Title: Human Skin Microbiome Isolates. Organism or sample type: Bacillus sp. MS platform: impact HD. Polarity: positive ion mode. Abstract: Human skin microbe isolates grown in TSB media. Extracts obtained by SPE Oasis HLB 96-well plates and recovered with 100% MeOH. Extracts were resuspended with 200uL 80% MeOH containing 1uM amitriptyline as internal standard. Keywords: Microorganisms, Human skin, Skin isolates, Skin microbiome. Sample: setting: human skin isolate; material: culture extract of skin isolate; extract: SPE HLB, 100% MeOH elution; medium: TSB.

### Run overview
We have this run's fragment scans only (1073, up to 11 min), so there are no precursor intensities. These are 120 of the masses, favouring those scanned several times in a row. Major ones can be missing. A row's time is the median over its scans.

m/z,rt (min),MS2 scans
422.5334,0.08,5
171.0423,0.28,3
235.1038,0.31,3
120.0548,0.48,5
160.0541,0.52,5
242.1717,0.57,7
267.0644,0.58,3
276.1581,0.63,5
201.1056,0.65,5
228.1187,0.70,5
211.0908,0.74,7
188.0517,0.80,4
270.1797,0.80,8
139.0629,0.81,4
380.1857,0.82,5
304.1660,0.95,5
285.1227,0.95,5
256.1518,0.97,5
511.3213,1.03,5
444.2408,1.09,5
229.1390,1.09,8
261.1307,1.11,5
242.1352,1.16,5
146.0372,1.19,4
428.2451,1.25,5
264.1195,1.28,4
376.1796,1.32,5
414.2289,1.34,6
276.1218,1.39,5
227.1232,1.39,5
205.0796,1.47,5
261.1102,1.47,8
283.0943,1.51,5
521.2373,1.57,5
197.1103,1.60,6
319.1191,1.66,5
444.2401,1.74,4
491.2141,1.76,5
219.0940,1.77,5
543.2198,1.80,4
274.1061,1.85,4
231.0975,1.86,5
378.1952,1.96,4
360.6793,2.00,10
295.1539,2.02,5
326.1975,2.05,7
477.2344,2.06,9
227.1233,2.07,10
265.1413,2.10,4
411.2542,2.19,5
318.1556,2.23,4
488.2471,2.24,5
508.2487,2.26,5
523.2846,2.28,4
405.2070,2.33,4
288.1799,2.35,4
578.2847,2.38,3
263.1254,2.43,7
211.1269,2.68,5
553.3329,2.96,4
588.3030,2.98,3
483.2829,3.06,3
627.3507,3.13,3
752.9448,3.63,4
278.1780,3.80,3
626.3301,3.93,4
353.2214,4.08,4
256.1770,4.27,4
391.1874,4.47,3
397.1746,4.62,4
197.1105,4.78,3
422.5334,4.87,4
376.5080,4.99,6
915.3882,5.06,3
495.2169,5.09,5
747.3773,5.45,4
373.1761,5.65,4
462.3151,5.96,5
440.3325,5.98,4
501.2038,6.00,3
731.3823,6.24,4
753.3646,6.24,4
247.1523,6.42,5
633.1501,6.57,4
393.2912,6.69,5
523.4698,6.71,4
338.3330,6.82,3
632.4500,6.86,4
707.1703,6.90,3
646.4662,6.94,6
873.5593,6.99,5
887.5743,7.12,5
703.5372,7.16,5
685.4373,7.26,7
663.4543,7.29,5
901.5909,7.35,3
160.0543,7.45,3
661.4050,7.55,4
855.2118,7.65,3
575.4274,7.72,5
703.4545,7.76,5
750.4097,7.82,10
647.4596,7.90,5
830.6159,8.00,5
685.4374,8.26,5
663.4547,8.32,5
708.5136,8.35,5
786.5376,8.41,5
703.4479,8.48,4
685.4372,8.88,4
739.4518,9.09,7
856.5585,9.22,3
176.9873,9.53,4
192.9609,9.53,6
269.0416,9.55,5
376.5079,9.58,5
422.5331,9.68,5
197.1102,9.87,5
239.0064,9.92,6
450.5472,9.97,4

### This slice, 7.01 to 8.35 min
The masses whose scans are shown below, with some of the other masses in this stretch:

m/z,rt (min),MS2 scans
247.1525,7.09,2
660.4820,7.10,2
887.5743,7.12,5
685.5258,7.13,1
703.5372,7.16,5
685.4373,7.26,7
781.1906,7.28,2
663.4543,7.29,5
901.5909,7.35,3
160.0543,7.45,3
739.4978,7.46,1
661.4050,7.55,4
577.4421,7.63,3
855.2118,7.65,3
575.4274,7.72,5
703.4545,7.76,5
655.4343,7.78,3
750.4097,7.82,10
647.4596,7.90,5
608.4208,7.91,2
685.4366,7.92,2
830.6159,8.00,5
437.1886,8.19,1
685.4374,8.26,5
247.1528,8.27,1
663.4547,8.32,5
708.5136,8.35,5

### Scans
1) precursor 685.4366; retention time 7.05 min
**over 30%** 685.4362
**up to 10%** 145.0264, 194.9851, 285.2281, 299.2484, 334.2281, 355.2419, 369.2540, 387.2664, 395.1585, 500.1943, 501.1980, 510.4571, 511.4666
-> Ion formula probably C37H67O7P2+. This scan alone may not settle the call.

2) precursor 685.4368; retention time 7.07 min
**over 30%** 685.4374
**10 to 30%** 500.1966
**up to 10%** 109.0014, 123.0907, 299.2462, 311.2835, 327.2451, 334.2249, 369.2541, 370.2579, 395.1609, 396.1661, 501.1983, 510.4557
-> Ion formula probably C37H67O7P2+. This scan alone may not settle the call.

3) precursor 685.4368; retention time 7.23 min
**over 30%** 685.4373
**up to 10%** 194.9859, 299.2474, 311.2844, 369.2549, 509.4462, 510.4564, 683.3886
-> Ion formula probably C37H67O7P2+. This scan alone may not settle the call.

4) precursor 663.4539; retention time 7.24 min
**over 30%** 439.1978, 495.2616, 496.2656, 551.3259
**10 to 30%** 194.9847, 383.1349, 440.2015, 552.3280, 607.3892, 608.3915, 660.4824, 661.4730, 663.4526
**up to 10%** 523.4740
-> Composition C42H64O4P+; not identified further. This scan alone may not settle the call.

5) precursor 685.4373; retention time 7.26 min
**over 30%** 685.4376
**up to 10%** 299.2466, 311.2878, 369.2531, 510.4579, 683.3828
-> Ion formula probably C37H67O7P2+. This scan alone may not settle the call.

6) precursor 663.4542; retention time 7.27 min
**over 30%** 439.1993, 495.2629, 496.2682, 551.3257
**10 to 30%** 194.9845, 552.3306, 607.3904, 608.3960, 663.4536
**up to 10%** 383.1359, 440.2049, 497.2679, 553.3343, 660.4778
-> Composition C42H64O4P+; not identified further. This scan alone may not settle the call.

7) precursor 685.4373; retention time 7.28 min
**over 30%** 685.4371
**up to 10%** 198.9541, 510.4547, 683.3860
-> Ion formula probably C37H67O7P2+. This scan alone may not settle the call.

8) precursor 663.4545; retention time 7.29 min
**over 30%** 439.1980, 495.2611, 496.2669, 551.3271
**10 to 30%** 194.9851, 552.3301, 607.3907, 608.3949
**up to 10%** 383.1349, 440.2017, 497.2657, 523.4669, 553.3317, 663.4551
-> Composition C42H64O4P+; not identified further. This scan alone may not settle the call.

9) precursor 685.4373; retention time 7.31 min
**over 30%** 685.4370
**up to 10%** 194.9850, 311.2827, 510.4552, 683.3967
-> Ion formula probably C37H67O7P2+. This scan alone may not settle the call.

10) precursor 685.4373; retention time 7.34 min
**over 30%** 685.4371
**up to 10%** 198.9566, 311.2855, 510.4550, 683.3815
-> Ion formula probably C37H67O7P2+. This scan alone may not settle the call.
Peak assignments:
- 198.9566 = C3H5O6P2+
- 685.4371 = C37H67O7P2+ (precursor)

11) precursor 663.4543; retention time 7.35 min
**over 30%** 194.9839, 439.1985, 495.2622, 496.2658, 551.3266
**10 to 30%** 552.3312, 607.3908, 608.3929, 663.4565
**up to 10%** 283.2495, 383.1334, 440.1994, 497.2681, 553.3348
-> Composition C42H64O4P+; not identified further. This scan alone may not settle the call.

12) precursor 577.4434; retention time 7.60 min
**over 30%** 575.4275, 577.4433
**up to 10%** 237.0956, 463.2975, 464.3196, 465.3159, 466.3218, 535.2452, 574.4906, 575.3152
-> Tentative formulas, best first: C30H61N2O8+, score 0.14.

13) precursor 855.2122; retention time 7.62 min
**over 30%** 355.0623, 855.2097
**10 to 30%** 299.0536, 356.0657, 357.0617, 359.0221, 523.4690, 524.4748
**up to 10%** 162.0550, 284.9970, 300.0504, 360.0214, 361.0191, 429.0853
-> Ion formula probably C42H40NaO18+. This scan alone may not settle the call.

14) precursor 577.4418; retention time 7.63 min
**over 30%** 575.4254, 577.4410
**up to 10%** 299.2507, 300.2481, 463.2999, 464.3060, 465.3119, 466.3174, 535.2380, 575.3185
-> Tentative formulas, best first: C42H57O+, score 0.65. If right, neutral C42H56O, [M+H]+.

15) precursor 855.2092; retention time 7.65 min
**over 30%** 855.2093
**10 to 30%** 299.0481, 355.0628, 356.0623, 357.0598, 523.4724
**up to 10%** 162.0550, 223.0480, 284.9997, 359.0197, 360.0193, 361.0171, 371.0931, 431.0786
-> Ion formula probably C42H40NaO18+. This scan alone may not settle the call.
Peak assignments:
- 355.0628 = C13H16NaO10+
- 357.0598 = C18H13O8+
- 361.0171 = C14H10NaO10+
- 431.0786 = C15H20NaO13+
- 855.2093 = C42H40NaO18+ (precursor)

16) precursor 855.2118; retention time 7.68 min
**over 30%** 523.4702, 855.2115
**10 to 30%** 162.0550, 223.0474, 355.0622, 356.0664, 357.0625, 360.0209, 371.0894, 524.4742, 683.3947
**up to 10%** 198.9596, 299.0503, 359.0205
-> Ion formula probably C42H40NaO18+. This scan alone may not settle the call.

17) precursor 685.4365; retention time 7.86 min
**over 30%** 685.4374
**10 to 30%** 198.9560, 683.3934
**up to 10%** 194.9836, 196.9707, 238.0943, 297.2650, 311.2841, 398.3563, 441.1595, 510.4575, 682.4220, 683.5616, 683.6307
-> Composition C42H63NaO4P+; not identified further. Another ion of the same compound would help confirm this.

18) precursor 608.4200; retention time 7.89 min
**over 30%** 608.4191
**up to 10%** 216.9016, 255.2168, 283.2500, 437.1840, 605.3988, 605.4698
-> Ion formula probably C31H64NO6P2+. This scan alone may not settle the call.

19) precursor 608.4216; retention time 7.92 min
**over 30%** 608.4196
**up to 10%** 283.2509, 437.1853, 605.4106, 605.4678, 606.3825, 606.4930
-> Ion formula probably C31H64NO6P2+. This scan alone may not settle the call.

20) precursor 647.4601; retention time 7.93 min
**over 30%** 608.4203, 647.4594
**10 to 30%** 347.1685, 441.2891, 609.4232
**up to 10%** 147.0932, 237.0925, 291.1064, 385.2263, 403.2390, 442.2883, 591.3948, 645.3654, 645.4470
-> Ion formula probably C42H64O3P+. This spectrum alone may not be enough to confirm it.

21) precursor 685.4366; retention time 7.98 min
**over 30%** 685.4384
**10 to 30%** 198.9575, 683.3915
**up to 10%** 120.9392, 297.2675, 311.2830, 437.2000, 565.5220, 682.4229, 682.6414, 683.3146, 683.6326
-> Composition C42H63NaO4P+; not identified further. Another ion of the same compound would help confirm this.

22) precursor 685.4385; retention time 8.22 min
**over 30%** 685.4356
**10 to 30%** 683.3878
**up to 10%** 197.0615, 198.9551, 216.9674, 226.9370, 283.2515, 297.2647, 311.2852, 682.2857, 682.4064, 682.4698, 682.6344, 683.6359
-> Ion formula probably C42H63NaO4P+. Another ion of the same compound would help confirm this.

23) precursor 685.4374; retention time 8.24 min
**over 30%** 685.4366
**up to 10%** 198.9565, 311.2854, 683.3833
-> Composition C42H63NaO4P+; not identified further. Another ion of the same compound would help confirm this.

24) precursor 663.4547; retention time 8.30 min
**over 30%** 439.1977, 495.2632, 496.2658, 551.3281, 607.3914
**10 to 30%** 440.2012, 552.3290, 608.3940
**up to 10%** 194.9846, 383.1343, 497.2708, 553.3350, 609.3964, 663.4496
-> Level 2: Tris(2,4-di-tert-butylphenyl)phosphate | C42H63O4P | [M+H]+ | CC(C)(C)c1ccc(OP(=O)(Oc2ccc(C(C)(C)C)cc2C(C)(C)C)Oc2ccc(C(C)(C)C)cc2C(C)(C)C)c(C(C)(C)C)c1 No standard was run, so an isomer is possible.
Peak assignments:
- 551.3281 = C34H48O4P+
- 607.3914 = C38H56O4P+
- 663.4496 = C42H64O4P+ (precursor)

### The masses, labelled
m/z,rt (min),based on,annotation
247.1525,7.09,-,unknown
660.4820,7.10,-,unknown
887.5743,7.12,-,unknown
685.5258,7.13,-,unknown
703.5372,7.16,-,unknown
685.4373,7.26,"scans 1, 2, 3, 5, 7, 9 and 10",tentatively C37H67O7P2+
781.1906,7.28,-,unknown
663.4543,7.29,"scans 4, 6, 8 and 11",probably C42H64O4P+
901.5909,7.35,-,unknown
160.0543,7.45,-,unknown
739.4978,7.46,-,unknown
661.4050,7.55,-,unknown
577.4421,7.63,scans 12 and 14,unknown
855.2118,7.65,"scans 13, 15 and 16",tentatively C42H40NaO18+
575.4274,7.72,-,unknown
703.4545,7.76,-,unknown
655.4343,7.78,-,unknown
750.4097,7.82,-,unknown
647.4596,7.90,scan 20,tentatively C42H64O3P+
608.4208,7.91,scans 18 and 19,tentatively C31H64NO6P2+
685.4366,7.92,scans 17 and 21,probably C42H63NaO4P+
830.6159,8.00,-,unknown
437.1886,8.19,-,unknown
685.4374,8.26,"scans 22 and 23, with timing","probably [M+Na]+ of the molecule that gives 663.4547 (putatively Tris(2,4-di-tert-butylphenyl)phosphate), usually a lab contaminant"
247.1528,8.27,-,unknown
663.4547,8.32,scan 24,"putatively Tris(2,4-di-tert-butylphenyl)phosphate, C42H63O4P [M+H]+, usually a lab contaminant"
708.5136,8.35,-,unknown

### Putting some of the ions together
- At 8.32 min, 2 masses probably come from one molecule, putatively Tris(2,4-di-tert-butylphenyl)phosphate (C42H63O4P), usually a lab contaminant: 663.4547 [M+H]+ and 685.4374 [M+Na]+.